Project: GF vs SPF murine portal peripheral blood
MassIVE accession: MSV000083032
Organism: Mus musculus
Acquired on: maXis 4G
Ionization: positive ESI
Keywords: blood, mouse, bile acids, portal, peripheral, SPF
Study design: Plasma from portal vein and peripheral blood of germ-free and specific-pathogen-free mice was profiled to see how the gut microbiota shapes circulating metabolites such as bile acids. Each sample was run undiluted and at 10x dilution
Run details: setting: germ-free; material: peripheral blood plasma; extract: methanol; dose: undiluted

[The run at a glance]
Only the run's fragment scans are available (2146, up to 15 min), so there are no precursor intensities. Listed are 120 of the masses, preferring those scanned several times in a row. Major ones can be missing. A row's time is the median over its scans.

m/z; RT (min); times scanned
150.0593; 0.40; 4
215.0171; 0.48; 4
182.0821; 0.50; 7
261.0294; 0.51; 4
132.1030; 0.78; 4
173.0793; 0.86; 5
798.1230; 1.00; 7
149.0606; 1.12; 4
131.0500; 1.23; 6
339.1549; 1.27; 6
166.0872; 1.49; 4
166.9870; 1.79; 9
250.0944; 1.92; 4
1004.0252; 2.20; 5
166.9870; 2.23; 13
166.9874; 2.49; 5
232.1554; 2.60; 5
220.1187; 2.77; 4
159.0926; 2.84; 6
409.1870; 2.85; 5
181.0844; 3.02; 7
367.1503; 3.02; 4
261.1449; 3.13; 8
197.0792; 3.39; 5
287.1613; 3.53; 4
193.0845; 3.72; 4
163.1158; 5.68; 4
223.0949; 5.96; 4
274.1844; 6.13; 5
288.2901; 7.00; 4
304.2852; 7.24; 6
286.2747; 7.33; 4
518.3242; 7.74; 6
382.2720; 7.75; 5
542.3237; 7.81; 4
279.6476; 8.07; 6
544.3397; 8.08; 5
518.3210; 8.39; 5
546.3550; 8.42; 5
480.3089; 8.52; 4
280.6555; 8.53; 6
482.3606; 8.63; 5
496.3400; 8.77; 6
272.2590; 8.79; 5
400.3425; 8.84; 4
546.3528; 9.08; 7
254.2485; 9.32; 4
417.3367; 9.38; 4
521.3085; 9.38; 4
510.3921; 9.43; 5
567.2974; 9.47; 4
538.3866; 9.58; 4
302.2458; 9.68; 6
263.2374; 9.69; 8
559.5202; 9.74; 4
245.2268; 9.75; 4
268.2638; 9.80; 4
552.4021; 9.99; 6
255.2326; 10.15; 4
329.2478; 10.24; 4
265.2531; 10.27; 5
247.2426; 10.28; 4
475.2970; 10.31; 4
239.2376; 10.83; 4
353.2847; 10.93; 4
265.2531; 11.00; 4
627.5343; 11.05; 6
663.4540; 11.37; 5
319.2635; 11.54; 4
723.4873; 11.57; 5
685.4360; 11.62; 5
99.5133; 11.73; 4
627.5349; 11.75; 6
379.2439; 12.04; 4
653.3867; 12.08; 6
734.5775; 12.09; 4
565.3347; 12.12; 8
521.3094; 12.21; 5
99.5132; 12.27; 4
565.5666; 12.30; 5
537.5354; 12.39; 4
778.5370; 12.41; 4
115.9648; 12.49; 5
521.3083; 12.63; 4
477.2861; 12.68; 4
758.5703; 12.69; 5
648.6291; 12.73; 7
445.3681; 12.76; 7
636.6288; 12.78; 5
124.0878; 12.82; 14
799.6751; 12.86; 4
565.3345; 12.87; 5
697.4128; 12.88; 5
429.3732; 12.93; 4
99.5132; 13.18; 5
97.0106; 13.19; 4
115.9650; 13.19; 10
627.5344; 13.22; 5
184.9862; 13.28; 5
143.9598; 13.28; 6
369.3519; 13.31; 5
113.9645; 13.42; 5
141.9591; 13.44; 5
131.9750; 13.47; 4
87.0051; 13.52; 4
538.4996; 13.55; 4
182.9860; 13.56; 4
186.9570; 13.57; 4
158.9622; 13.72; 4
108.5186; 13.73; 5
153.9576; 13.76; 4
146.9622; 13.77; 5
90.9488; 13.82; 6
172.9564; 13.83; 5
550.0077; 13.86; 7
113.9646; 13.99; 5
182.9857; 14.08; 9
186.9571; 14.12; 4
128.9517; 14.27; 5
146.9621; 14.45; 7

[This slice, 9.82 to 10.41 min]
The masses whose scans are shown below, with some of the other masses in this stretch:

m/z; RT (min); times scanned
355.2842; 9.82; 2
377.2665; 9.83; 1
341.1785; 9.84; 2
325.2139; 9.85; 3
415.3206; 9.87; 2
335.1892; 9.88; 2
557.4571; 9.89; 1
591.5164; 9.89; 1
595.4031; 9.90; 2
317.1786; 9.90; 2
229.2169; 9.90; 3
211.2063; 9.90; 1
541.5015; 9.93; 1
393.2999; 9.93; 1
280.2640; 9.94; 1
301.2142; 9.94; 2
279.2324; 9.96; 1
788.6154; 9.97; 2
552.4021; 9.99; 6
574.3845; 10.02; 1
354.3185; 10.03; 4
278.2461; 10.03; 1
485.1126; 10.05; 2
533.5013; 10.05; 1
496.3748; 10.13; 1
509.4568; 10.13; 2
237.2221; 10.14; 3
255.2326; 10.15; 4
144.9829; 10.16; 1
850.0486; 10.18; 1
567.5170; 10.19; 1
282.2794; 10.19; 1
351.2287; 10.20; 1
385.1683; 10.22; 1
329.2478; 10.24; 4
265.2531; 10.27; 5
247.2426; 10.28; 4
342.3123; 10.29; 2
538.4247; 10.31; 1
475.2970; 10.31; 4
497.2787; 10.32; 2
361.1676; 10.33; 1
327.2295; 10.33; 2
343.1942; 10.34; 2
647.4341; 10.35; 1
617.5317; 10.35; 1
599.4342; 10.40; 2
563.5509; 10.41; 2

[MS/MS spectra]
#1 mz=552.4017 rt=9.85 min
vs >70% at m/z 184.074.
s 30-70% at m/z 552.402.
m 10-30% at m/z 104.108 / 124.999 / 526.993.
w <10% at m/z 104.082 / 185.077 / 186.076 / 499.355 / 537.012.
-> [M+H]+ of LPC 20:0, C28H58NO7P (rule-based lipid annotation).
Assigned peaks: 104.108: C5H14NO+ | 184.074: C5H15NO4P+ | 499.355: C28H52O5P+ | 552.402: precursor

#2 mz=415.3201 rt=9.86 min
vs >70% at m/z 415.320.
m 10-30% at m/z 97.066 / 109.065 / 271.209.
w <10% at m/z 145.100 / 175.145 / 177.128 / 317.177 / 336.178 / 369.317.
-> Composition C27H43O3+; not identified further.

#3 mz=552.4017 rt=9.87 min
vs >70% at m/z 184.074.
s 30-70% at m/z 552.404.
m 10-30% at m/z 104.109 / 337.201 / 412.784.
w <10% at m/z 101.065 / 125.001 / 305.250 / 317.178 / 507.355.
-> Fragments are those of a lysophosphatidylcholine. Mass fits LPC 20:0, C28H58NO7P, as [M+H]+. Branching and the place of the chain on the backbone are not determined.
Assigned peaks: 104.109: C5H14NO+ | 125.001: C2H6O4P+ | 184.074: C5H15NO4P+ | 552.404: precursor

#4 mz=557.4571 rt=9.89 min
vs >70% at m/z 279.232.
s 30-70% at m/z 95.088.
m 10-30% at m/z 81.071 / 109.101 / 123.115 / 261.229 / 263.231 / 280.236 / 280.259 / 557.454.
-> The ion at 279.232 would be the monomer if this is a proton-bound dimer. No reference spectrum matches. No confident formula. Low-mass fragments fit 81.071 C6H9+.

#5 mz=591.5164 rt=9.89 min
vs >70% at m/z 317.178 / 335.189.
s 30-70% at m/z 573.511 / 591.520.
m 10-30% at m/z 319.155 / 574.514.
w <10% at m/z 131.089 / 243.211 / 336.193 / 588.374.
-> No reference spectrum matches. No confident formula. Precursor loses H2O to 573.511.

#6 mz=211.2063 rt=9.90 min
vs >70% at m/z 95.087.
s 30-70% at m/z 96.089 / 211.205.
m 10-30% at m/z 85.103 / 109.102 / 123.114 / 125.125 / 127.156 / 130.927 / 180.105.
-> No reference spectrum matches. No confident formula. Low-mass fragments fit 109.102 C8H13+, 95.087 C7H11+, 85.103 C6H13+.

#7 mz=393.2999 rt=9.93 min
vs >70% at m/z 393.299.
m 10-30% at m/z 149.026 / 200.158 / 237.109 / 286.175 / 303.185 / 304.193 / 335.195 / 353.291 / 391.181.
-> Ion formula probably C22H42NaO4+. Another ion of the same compound would help confirm this. Much of the strong signal is not assigned to this ion.

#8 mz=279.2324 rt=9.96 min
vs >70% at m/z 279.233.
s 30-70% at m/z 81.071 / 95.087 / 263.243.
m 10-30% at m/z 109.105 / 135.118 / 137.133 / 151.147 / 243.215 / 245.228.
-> Composition C18H31O2+; not identified further.

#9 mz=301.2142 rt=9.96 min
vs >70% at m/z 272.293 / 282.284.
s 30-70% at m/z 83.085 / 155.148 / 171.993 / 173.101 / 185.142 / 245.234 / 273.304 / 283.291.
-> Composition C18H30NaO2+; not identified further. Another ion of the same compound would help confirm this. Much of the strong signal is not assigned to this ion.

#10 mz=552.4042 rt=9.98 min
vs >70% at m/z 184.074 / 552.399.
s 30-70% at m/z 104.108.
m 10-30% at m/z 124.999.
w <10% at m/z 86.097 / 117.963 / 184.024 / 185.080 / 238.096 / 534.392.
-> LPC 20:0, C28H58NO7P, [M+H]+; lysophosphatidylcholine by its class-specific fragments.
Assigned peaks: 86.097: C5H12N+ | 104.108: C5H14NO+ | 124.999: C2H6O4P+ | 184.074: C5H15NO4P+ | 534.392: C28H57NO6P+ | 552.399: precursor

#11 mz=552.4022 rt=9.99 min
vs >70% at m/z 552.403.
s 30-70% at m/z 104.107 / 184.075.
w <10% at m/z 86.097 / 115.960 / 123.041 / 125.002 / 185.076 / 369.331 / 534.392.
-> LPC 20:0, C28H58NO7P, [M+H]+; lysophosphatidylcholine by its class-specific fragments. Branching and the place of the chain on the backbone are not determined.
Assigned peaks: 86.097: C5H12N+ | 104.107: C5H14NO+ | 125.002: C2H6O4P+ | 184.075: C5H15NO4P+ | 534.392: C28H57NO6P+ | 552.403: precursor

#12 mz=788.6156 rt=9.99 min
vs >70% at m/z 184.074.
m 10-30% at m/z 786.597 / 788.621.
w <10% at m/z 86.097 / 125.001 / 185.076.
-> Fragments are those of a phosphatidylcholine. Mass fits PC 36:1, C44H86NO8P, as [M+H]+.
Assigned peaks: 86.097: C5H12N+ | 125.001: C2H6O4P+ | 184.074: C5H15NO4P+ | 788.621: precursor

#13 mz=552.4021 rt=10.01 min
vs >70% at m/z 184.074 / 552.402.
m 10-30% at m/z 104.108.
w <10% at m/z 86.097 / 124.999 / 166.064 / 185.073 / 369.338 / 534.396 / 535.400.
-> [M+H]+ of LPC 20:0, C28H58NO7P (rule-based lipid annotation). The spectrum gives chain length, not branching or attachment site.
Assigned peaks: 86.097: C5H12N+ | 104.108: C5H14NO+ | 124.999: C2H6O4P+ | 184.074: C5H15NO4P+ | 534.396: C28H57NO6P+ | 552.402: precursor

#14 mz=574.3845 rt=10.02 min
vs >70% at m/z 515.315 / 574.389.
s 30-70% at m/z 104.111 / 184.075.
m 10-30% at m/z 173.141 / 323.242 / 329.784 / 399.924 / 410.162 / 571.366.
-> Elutes with scan 1, and together they fit one molecule, C28H58NO7P, as [M+H]+ there and [M+Na]+ here. That would make the ion C28H58NNaO7P+.

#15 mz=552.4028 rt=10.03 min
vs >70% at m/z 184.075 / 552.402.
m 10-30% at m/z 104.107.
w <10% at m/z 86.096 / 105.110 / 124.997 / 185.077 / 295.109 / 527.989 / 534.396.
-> lysophosphatidylcholine; LPC 20:0; C28H58NO7P; [M+H]+. Branching and the place of the chain on the backbone are not determined.
Assigned peaks: 104.107: C5H14NO+ | 184.075: C5H15NO4P+ | 534.396: C28H57NO6P+ | 552.402: precursor

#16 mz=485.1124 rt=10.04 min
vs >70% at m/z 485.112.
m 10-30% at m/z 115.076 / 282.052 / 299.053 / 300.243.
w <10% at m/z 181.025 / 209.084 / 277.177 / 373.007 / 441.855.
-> Ion formula probably C23H21F3N2NaO3S+. Another ion of the same compound would help confirm this.

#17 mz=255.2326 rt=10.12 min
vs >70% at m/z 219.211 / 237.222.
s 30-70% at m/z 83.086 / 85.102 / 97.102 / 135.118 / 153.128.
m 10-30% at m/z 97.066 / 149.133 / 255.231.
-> Composition C16H31O2+; not identified further. Estimated probability 1.00.
Assigned peaks: 83.086: C6H11+ | 85.102: C6H13+ | 97.066: C6H9O+ | 97.102: C7H13+ | 135.118: C10H15+ | 153.128: C10H17O+ | 219.211: C16H27+ | 237.222: C16H29O+ | 255.231: precursor

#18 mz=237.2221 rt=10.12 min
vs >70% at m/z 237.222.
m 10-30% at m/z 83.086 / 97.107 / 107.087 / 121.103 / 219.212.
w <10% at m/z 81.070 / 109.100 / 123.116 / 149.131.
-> Composition C16H29O+; not identified further.

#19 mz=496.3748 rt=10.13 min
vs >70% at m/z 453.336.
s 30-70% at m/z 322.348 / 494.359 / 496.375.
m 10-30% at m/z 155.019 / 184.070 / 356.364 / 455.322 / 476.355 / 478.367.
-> Composition C25H55NO6P+; not identified further. This scan alone may not settle the call.

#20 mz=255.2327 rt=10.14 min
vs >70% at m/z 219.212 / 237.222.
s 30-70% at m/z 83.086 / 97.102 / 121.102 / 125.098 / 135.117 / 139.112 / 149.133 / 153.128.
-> Composition C16H31O2+; not identified further. Estimated probability 1.00.
Assigned peaks: 83.086: C6H11+ | 97.102: C7H13+ | 121.102: C9H13+ | 125.098: C8H13O+ | 135.117: C10H15+ | 139.112: C9H15O+ | 153.128: C10H17O+ | 219.212: C16H27+ | 237.222: C16H29O+

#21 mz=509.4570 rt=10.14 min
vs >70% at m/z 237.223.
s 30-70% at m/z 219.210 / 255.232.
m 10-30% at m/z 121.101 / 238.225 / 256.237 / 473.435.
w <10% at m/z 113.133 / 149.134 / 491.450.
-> Composition C32H61O4+; not identified further. Estimated probability 0.99.
Assigned peaks: 113.133: C8H17+ | 121.101: C9H13+ | 149.134: C11H17+ | 219.210: C16H27+ | 237.223: C16H29O+ | 255.232: C16H31O2+ | 473.435: C32H57O2+ | 491.450: C32H59O3+

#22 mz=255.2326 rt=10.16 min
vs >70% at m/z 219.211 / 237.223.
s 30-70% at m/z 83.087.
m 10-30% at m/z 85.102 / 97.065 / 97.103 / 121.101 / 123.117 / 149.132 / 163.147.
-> Composition C16H31O2+; not identified further. Estimated probability 1.00.
Assigned peaks: 83.087: C6H11+ | 85.102: C6H13+ | 97.065: C6H9O+ | 97.103: C7H13+ | 121.101: C9H13+ | 123.117: C9H15+ | 219.211: C16H27+ | 237.223: C16H29O+

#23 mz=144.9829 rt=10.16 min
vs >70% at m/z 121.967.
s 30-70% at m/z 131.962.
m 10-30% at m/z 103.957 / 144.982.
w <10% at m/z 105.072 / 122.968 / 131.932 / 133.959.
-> Likely inorganic or metal-containing ion. This scan alone may not settle the call. Estimated probability 0.51.

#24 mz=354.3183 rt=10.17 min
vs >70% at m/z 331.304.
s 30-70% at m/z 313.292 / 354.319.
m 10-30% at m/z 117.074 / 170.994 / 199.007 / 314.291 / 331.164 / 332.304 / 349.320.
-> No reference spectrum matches. No confident formula.

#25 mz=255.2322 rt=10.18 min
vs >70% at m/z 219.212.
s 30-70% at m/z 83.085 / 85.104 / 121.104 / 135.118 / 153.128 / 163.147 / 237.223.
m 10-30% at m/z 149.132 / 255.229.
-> Composition C16H31O2+; not identified further. This scan alone may not settle the call. Estimated probability 0.97.
Assigned peaks: 83.085: C6H11+ | 135.118: C10H15+ | 153.128: C10H17O+ | 219.212: C16H27+ | 237.223: C16H29O+

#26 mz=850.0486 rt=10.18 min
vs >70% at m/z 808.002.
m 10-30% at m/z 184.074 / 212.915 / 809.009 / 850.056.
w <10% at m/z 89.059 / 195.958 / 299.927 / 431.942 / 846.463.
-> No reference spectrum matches. No confident formula. Precursor loses C3H6 to 808.002. Low-mass fragments fit 89.059 C4H9O2+.

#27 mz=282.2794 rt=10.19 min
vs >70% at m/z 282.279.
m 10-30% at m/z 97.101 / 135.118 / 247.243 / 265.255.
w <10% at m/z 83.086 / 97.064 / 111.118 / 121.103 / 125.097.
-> Tentatively the lipid FA 18:1 amide (C18H35NO, [M+H]+). Estimated probability 0.53.
Assigned peaks: 83.086: C6H11+ | 97.101: C7H13+ | 111.118: C8H15+ | 121.103: C9H13+ | 125.097: C8H13O+ | 135.118: C10H15+ | 247.243: C18H31+ | 265.255: C18H33O+ | 282.279: precursor

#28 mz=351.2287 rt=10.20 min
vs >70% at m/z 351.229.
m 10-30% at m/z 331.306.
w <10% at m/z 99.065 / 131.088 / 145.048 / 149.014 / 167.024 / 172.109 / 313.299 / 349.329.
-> Composition C22H32NaO2+; not identified further. Another ion of the same compound would help confirm this.

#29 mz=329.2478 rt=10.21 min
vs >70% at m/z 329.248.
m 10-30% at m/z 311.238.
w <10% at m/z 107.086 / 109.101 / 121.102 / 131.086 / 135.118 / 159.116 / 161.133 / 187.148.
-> [M+H]+ of C22H32O2. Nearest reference: FA 22:6; the fit is partial.
Assigned peaks: 107.086: C8H11+ | 109.101: C8H13+ | 121.102: C9H13+ | 131.086: C10H11+ | 135.118: C10H15+ | 159.116: C12H15+ | 161.133: C12H17+ | 187.148: C14H19+ | 311.238: C22H31O+ | 329.248: precursor

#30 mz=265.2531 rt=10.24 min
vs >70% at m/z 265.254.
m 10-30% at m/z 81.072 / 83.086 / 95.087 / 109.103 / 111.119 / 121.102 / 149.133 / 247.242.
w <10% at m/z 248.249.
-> Elutes with scan 27, and together they fit one molecule, C18H35NO, as [M+H]+ there and [M+H-NH3]+ here. So this ion is probably C18H33O+.
Assigned peaks: 83.086: C6H11+ | 95.087: C7H11+ | 109.103: C8H13+ | 111.119: C8H15+ | 121.102: C9H13+ | 149.133: C11H17+ | 247.242: C18H31+ | 265.254: precursor

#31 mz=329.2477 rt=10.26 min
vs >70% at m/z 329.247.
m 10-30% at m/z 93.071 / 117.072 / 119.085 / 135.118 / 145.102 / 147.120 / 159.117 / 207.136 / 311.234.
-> Composition C22H33O2+; not identified further. Estimated probability 1.00.
Assigned peaks: 93.071: C7H9+ | 117.072: C9H9+ | 119.085: C9H11+ | 135.118: C10H15+ | 145.102: C11H13+ | 159.117: C12H15+ | 329.247: precursor

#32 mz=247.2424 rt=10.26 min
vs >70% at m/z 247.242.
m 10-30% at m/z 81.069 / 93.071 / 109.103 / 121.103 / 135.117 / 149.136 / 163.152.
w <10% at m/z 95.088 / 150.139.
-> Composition C18H31+; not identified further. This scan alone may not settle the call. Estimated probability 0.92.
Assigned peaks: 81.069: C6H9+ | 93.071: C7H9+ | 95.088: C7H11+ | 109.103: C8H13+ | 135.117: C10H15+ | 247.242: precursor

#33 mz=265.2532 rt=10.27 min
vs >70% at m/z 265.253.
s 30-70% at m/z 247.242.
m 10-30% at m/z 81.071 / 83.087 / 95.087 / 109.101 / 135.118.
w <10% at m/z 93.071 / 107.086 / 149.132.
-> Comes out with scan 27, and the two masses fit one molecule, C18H35NO, as [M+H]+ there and [M+H-NH3]+ here. The ion is then C18H33O+.
Assigned peaks: 81.071: C6H9+ | 83.087: C6H11+ | 93.071: C7H9+ | 95.087: C7H11+ | 107.086: C8H11+ | 109.101: C8H13+ | 135.118: C10H15+ | 149.132: C11H17+ | 247.242: C18H31+ | 265.253: precursor

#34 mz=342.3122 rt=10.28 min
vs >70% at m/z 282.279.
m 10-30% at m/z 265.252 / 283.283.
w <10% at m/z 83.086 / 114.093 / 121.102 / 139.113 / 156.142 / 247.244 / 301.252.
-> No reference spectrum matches. Candidate ion formulas, none certain: C19H40N3O2+, score 0.15. Low-mass fragments fit 83.086 C6H11+.

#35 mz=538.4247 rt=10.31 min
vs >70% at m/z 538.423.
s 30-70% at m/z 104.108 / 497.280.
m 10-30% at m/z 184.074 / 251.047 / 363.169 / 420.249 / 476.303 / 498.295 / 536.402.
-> Ion formula probably C28H61NO6P+.

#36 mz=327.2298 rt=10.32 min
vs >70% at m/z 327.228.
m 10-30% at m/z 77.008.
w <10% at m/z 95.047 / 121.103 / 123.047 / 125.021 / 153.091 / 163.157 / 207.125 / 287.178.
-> Ion formula probably C20H32NaO2+. This scan alone may not settle the call.

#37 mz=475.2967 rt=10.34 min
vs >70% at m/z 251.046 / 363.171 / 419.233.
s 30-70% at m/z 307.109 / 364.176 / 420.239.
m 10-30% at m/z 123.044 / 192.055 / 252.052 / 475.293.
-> Ion C28H44O4P+, likely [M+H]+ of C28H43O4P; structure open. Estimated probability 0.84. Class: Organic phosphoric acids and derivatives.
Assigned peaks: 251.046: C12H12O4P+ | 307.109: C16H20O4P+ | 363.171: C20H28O4P+ | 419.233: C24H36O4P+

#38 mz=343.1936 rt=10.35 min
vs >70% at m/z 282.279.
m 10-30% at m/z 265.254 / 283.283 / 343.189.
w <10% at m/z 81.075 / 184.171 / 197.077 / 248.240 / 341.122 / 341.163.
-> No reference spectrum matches. No confident formula.

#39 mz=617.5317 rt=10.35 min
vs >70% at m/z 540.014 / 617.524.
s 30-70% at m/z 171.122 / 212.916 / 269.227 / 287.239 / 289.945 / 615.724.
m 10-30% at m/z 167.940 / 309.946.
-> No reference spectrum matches. No confident formula.

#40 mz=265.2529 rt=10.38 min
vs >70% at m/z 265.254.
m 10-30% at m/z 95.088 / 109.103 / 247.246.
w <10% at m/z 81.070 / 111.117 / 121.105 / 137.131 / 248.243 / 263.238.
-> Elutes with scan 27, and together they fit one molecule, C18H35NO, as [M+H]+ there and [M+H-NH3]+ here. That would make the ion C18H33O+.

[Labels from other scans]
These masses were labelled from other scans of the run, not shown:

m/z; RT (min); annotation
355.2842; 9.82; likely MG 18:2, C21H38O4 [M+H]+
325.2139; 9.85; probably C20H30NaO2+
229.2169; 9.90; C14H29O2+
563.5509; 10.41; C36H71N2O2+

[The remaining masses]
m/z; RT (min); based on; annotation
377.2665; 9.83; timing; probably [M+Na]+ of the molecule that gives 355.2842 (likely MG 18:2)
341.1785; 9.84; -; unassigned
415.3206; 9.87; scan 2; probably C27H43O3+
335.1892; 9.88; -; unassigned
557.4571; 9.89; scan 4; unassigned
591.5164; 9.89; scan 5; unassigned
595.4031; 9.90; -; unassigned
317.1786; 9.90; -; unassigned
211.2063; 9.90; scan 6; unassigned
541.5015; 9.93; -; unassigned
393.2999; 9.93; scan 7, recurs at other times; tentatively C22H42NaO4+ (the spectrum may be mixed) (perhaps background, or a peak's tail)
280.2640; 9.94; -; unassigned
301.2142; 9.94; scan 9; probably C18H30NaO2+ (the spectrum may be mixed)
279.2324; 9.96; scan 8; probably C18H31O2+
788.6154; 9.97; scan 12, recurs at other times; PC 36:1, C44H86NO8P [M+H]+ (perhaps background, or a peak's tail)
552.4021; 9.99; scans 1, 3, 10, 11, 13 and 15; LPC 20:0, C28H58NO7P [M+H]+
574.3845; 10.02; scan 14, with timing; probably [M+Na]+ of the molecule that gives 552.4021 (LPC 20:0)
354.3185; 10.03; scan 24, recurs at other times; unassigned (perhaps background, or a peak's tail)
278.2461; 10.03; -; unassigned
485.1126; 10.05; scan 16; tentatively C23H21F3N2NaO3S+
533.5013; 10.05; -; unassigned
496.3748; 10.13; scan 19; probably C25H55NO6P+
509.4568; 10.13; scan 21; C32H61O4+
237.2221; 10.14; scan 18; probably C16H29O+
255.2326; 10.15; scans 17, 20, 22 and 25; C16H31O2+
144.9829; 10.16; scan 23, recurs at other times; probably an inorganic or metal-containing ion (perhaps background, or a peak's tail)
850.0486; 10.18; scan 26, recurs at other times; unassigned (perhaps background, or a peak's tail)
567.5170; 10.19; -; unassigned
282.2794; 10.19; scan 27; tentatively FA 18:1 amide, C18H35NO [M+H]+, usually a lab contaminant
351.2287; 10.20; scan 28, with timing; probably [M+Na]+ of the molecule that gives 329.2478 (tentatively FA 22:6 or an isomer)
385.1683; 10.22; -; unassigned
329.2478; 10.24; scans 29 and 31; tentatively FA 22:6 or an isomer, C22H32O2 [M+H]+
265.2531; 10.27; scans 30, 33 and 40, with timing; probably [M+H-NH3]+ of the molecule that gives 282.2794 (tentatively FA 18:1 amide), usually a lab contaminant
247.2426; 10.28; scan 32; probably C18H31+
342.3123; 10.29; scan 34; unassigned
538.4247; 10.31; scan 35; tentatively C28H61NO6P+
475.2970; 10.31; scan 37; probably C28H43O4P [M+H]+
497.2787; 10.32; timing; probably [M+Na]+ of the molecule that gives 475.2970 (C28H43O4P)
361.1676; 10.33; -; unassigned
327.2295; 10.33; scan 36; tentatively C20H32NaO2+
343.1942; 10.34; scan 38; unassigned
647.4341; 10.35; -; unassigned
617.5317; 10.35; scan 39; unassigned
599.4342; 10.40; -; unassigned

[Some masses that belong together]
- At 9.82 min, 2 masses probably come from one molecule, likely MG 18:2 (C21H38O4): 355.2842 [M+H]+ and 377.2665 [M+Na]+.
- At 9.99 min, 2 masses probably come from one molecule, LPC 20:0 (C28H58NO7P): 552.4021 [M+H]+ and 574.3845 [M+Na]+.
- At 10.19 min, 2 masses probably come from one molecule, tentatively FA 18:1 amide (C18H35NO), usually a lab contaminant: 282.2794 [M+H]+ and 265.2531 [M+H-NH3]+.
- At 10.24 min, 2 masses probably come from one molecule, tentatively FA 22:6 or an isomer (C22H32O2): 329.2478 [M+H]+ and 351.2287 [M+Na]+.
- At 10.31 min, 2 masses probably come from one molecule, C28H43O4P: 475.2970 [M+H]+ and 497.2787 [M+Na]+.